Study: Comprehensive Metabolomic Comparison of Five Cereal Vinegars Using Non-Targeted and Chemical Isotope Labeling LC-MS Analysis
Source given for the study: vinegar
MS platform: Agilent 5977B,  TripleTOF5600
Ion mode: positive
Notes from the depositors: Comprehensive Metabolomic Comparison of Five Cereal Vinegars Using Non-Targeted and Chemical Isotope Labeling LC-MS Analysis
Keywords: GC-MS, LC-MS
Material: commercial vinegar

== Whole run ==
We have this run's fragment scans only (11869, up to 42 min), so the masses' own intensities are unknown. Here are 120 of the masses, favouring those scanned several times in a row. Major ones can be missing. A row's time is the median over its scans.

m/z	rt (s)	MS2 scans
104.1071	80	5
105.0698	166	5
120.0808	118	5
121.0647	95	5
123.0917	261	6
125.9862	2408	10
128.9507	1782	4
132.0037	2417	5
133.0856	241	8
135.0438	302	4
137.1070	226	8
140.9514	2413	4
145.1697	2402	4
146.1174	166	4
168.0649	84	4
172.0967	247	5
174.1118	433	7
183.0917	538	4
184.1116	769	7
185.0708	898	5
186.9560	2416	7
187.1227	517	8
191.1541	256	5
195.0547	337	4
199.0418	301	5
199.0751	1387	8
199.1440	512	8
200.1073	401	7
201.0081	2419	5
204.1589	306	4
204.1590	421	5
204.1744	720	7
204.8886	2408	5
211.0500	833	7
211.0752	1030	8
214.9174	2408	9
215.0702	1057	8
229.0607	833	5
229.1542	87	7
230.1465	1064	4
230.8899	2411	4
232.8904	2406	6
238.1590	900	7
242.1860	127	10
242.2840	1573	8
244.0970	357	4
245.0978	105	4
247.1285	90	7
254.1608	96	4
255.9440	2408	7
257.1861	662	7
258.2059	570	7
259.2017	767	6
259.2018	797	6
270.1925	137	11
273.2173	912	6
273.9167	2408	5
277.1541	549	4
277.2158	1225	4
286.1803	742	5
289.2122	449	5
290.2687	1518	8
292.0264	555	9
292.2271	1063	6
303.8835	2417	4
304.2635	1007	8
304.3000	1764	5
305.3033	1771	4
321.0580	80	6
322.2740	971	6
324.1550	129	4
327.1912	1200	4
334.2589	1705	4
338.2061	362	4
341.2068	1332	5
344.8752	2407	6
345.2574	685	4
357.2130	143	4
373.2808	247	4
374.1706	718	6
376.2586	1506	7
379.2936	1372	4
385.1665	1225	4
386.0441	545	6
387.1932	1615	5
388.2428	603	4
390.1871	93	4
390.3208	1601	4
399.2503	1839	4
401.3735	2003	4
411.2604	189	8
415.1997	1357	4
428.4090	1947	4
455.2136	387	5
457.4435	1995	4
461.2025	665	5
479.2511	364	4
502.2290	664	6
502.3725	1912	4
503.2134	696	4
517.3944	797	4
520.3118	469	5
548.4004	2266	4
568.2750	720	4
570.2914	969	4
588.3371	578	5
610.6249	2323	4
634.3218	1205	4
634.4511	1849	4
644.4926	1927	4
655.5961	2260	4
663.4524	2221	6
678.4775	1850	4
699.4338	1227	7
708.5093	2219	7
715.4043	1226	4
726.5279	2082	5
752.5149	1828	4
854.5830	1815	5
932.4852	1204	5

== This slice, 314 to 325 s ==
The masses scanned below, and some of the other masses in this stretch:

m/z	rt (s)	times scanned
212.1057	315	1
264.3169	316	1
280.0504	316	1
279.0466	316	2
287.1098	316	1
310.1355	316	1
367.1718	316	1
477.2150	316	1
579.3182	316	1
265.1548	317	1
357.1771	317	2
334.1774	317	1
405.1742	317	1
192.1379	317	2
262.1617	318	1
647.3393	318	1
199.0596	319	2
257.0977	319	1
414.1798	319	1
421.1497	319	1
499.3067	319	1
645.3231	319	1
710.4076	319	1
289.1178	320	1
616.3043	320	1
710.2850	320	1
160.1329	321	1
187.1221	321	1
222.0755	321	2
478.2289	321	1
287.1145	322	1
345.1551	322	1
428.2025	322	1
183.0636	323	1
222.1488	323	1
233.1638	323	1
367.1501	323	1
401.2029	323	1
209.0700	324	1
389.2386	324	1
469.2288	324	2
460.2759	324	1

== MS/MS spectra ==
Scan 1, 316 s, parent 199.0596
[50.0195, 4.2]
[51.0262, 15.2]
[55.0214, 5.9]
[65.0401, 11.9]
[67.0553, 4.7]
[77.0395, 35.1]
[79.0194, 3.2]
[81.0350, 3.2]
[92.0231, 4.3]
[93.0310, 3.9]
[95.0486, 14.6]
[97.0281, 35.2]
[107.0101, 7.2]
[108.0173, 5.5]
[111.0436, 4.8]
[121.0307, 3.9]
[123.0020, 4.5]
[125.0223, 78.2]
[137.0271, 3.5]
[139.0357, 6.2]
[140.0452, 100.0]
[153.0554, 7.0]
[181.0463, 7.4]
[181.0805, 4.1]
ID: Ion formula C9H11O5+; adduct and structure open. This scan alone may not settle the call. Confidence 0.98.
Peak formulas, by exact mass:
67.0553: C5H7+
77.0395: C6H5+
95.0486: C6H7O+
97.0281: C5H5O2+
111.0436: C6H7O2+ (C3H4O3 lost)
125.0223: C6H5O3+ (C3H6O2 lost)
153.0554: C8H9O3+ (CH2O2 lost)

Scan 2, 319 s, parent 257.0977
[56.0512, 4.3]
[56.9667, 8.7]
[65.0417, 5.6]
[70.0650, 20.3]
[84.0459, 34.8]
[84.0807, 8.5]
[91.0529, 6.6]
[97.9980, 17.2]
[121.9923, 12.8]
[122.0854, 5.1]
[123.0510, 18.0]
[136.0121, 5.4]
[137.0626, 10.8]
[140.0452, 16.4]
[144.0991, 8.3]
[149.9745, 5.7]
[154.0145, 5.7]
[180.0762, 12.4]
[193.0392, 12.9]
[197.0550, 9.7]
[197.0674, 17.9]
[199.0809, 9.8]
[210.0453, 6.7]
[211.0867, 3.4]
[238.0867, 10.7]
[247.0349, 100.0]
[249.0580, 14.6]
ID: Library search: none. No formula scored well.

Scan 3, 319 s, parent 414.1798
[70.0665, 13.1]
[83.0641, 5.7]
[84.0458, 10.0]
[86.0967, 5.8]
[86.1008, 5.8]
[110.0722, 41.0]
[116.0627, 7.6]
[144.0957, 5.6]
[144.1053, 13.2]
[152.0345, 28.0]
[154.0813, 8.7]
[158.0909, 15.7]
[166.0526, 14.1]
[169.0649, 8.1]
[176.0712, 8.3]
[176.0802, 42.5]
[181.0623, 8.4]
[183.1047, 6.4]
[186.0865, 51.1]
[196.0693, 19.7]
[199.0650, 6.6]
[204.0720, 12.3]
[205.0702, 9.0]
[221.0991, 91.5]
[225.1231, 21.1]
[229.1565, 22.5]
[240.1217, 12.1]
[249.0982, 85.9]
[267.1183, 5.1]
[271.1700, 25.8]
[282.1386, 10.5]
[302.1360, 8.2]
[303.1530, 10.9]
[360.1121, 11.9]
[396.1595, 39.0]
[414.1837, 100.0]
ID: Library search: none. No formula scored well. Losses from the precursor: C5H8O4 to 282.1386. By mass alone: 86.0967 C5H12N+.

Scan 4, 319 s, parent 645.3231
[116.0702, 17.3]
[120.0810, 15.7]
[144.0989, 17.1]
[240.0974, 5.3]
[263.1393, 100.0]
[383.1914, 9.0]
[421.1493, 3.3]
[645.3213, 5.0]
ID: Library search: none. No formula scored well. By mass alone: 120.0810 C8H10N+, 116.0702 C5H10NO2+.

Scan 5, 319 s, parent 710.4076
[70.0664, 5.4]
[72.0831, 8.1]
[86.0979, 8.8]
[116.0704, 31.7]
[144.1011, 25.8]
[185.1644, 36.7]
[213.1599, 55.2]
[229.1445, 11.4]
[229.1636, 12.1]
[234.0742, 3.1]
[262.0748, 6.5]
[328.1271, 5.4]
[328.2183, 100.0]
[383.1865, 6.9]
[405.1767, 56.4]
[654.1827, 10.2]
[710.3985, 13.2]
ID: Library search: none. No formula scored well. By mass alone: 116.0704 C5H10NO2+, 70.0664 C4H8N+.

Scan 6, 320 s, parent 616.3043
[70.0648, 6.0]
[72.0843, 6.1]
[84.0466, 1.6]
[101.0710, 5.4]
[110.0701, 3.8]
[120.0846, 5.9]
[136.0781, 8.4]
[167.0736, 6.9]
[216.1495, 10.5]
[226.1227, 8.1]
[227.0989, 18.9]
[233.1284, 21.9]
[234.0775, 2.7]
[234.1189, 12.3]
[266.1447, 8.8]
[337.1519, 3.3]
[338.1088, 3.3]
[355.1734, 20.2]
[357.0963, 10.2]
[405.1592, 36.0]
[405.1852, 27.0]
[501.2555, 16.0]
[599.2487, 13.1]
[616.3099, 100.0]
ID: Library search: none. No formula scored well. By mass alone: 101.0710 C4H9N2O+, 70.0648 C4H8N+.

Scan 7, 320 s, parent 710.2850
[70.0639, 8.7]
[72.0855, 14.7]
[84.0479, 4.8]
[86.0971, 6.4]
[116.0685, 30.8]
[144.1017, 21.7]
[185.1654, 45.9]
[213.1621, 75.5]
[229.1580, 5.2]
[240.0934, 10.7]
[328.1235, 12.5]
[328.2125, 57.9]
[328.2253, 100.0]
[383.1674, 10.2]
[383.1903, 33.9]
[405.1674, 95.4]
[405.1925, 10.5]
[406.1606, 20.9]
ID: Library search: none. No formula scored well. By mass alone: 86.0971 C5H12N+, 70.0639 C4H8N+.

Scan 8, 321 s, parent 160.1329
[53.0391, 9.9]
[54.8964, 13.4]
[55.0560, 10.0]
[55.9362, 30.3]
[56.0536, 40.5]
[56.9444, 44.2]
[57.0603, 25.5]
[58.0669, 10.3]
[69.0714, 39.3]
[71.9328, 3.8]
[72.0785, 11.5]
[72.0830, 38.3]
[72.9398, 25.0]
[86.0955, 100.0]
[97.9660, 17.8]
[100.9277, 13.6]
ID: Best ion formula, uncertain: C8H18NO2+. This spectrum alone may not be enough to confirm it. Some main peaks are unassigned, so the spectrum may be mixed.

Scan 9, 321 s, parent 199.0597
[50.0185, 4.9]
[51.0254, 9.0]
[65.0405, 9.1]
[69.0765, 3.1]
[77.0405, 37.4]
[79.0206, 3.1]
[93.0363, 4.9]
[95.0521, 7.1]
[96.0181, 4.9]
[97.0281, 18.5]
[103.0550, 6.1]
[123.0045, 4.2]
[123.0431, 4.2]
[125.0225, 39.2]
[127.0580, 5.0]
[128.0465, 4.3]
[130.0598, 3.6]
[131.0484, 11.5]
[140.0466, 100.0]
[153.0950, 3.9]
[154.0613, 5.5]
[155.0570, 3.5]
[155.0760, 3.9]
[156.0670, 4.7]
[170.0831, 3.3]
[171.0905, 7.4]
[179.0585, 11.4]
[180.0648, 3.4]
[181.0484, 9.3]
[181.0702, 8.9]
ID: [M+H]+ of C9H10O5; best candidate, uncertain: Syringic acid, COc1cc(C(=O)O)cc(OC)c1O. Confidence 0.56.
Chance of each structure for C9H10O5 [M+H]+:
Syringic acid, COc1cc(C(=O)O)cc(OC)c1O: 0.56
3-Hydroxy-4,5-dimethoxybenzoic acid, COc1cc(C(=O)O)cc(O)c1OC: 0.17
none of these: 0.27
Peak formulas, by exact mass:
97.0281: C5H5O2+
103.0550: C8H7+ (CH4O5 lost)
123.0431: C7H7O2+ (C2H4O3 lost)
125.0225: C6H5O3+ (C3H6O2 lost)
181.0484: C9H9O4+ (H2O lost)

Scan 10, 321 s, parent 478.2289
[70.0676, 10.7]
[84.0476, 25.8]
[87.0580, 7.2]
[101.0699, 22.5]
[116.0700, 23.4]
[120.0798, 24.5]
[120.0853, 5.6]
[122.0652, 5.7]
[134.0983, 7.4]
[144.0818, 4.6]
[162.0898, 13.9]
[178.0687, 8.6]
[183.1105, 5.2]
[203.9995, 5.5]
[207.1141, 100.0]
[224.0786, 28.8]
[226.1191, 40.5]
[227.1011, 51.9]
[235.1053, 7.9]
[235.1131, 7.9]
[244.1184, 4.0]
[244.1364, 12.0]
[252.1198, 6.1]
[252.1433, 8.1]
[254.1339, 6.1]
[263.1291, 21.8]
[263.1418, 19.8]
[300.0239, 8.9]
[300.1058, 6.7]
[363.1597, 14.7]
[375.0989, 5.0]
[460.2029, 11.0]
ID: Likely formula C22H31N5O7 ([M+H]+, ion C22H32N5O7+). Confidence 0.95.
Chance of each structure for C22H31N5O7 [M+H]+:
NC(=O)CCC(NC(=O)C(Cc1ccccc1)NC(=O)C(N)CO)C(=O)N1CCCC1C(=O)O (in silico): 0.11
none of these: 0.89
Peak formulas, by exact mass:
116.0700: C5H10NO2+
120.0798: C8H10N+
144.0818: C10H10N+
207.1141: C11H15N2O2+
224.0786: C8H10N5O3+
226.1191: C10H16N3O3+
235.1131: C17H15O+
252.1198: C8H18N3O6+
252.1433: C10H22NO6+
254.1339: C8H20N3O6+
263.1291: C15H19O4+

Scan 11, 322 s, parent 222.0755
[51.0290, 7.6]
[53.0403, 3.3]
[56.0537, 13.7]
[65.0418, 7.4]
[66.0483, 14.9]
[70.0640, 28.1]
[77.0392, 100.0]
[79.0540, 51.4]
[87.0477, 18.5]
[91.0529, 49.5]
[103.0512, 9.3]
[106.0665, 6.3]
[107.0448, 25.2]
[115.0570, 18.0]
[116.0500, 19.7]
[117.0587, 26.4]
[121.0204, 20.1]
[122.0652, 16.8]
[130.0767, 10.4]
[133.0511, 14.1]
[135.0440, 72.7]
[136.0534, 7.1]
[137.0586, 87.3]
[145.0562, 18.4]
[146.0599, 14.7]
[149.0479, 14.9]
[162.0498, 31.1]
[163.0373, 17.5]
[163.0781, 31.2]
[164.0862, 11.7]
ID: Likely formula C11H11NO4 ([M+H]+, ion C11H12NO4+). Confidence 0.81.
Peak formulas, by exact mass:
70.0640: C4H8N+
77.0392: C6H5+
79.0540: C6H7+
106.0665: C7H8N+
116.0500: C8H6N+
135.0440: C8H7O2+ (C3H5NO2 lost)
137.0586: C8H9O2+ (C3H3NO2 lost)
146.0599: C9H8NO+ (C2H4O3 lost)

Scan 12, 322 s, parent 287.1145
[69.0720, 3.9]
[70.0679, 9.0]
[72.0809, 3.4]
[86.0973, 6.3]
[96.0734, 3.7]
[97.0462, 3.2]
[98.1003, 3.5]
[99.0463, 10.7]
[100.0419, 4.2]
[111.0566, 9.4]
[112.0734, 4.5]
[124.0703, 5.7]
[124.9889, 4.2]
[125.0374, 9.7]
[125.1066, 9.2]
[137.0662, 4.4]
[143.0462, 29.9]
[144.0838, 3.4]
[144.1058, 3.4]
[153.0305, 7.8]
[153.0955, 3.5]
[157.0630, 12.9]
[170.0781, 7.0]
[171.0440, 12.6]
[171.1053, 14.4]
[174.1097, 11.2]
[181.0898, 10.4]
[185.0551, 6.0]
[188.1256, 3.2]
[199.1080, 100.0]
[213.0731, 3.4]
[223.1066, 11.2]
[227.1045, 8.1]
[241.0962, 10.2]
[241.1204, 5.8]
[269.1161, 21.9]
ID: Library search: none. Tentative formulas, best first: C14H15N4O3+, score 0.16; C12H20N2O4P+, score 0.14. By mass alone: 111.0566 C5H7N2O+, 86.0973 C5H12N+.

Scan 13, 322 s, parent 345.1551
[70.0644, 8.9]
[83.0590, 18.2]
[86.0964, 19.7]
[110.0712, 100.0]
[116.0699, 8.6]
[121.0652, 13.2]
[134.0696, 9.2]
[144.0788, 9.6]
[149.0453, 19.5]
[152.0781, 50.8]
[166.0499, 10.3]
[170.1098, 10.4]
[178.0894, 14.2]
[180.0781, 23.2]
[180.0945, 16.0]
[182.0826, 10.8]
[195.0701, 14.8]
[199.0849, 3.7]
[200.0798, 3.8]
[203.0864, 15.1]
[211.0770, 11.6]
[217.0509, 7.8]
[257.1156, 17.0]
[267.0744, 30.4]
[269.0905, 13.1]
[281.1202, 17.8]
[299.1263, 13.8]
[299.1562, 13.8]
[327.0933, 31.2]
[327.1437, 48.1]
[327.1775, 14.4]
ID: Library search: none. No formula scored well. Losses from the precursor: H2O to 327.1437. By mass alone: 116.0699 C5H10NO2+, 86.0964 C5H12N+, 70.0644 C4H8N+.

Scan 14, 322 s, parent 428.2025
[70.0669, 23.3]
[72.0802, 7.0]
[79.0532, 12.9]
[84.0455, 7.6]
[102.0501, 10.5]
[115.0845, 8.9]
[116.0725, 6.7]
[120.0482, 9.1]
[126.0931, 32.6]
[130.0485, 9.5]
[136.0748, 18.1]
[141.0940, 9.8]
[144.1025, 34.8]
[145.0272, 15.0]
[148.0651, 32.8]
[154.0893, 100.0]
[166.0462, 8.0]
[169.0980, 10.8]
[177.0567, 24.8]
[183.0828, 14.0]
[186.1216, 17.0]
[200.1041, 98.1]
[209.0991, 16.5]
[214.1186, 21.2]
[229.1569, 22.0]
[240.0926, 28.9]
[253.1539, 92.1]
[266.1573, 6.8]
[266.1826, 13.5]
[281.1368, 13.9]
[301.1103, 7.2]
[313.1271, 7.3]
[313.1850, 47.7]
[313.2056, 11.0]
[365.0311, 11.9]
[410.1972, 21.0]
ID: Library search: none. No formula scored well. By mass alone: 84.0455 C4H6NO+, 72.0802 C4H10N+.

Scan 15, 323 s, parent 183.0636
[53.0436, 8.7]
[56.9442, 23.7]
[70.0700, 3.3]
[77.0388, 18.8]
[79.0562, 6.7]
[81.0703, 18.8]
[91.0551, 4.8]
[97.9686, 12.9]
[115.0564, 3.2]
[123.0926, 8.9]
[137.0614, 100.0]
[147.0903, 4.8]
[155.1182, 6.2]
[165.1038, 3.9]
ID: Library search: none. No formula scored well. By mass alone: 81.0703 C6H9+, 77.0388 C6H5+.

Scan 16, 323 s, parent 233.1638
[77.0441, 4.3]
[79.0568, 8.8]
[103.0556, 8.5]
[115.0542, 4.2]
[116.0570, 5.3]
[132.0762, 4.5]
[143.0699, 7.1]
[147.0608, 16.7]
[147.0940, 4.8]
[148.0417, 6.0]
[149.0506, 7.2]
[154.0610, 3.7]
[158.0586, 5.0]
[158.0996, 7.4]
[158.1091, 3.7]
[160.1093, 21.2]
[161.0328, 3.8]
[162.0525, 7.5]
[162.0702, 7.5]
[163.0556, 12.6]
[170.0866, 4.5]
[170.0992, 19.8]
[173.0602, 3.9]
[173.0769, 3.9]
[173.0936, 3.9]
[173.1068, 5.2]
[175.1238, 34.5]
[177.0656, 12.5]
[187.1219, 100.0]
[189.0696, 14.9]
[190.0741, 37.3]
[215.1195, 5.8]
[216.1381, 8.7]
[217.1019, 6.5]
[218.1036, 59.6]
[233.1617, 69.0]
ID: Best ion formula, uncertain: C14H21N2O+.

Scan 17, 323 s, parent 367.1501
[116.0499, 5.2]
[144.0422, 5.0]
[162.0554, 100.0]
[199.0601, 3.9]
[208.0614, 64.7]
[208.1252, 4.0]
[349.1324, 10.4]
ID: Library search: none. Tentative formulas, best first: C17H23N2O7+, score 0.10. By mass alone: 116.0499 C8H6N+.

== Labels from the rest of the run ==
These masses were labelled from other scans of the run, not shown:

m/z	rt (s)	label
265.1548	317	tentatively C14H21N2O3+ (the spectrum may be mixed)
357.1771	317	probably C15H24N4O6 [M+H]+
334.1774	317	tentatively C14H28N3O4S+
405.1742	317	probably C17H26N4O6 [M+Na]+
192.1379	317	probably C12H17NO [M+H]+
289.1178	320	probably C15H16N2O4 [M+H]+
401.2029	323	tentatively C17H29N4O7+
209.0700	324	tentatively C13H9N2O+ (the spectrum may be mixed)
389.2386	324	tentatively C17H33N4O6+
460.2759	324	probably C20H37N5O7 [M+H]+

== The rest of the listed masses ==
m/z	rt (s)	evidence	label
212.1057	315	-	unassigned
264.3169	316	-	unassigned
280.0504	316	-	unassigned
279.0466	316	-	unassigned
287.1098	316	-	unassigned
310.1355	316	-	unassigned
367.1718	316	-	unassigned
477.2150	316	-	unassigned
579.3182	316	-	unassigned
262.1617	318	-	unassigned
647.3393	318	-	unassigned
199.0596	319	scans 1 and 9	tentatively Syringic acid, C9H10O5 [M+H]+
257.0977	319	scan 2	unassigned
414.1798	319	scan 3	unassigned
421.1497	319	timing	probably [M+K]+ of the molecule that gives 405.1742 (C17H26N4O6)
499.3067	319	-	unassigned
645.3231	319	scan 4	unassigned
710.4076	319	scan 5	unassigned
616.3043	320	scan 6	unassigned
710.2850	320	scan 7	unassigned
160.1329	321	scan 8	tentatively C8H18NO2+ (the spectrum may be mixed)
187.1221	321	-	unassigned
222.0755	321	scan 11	probably C11H11NO4 [M+H]+
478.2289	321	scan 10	probably C22H31N5O7 [M+H]+
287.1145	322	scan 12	unassigned
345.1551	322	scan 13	unassigned
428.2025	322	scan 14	unassigned
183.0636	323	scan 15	unassigned
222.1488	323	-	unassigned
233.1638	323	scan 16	tentatively C14H21N2O+
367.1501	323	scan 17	unassigned
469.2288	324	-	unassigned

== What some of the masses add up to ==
- At 317 s, 2 masses probably come from one molecule, C17H26N4O6: 405.1742 [M+Na]+ and 421.1497 [M+K]+.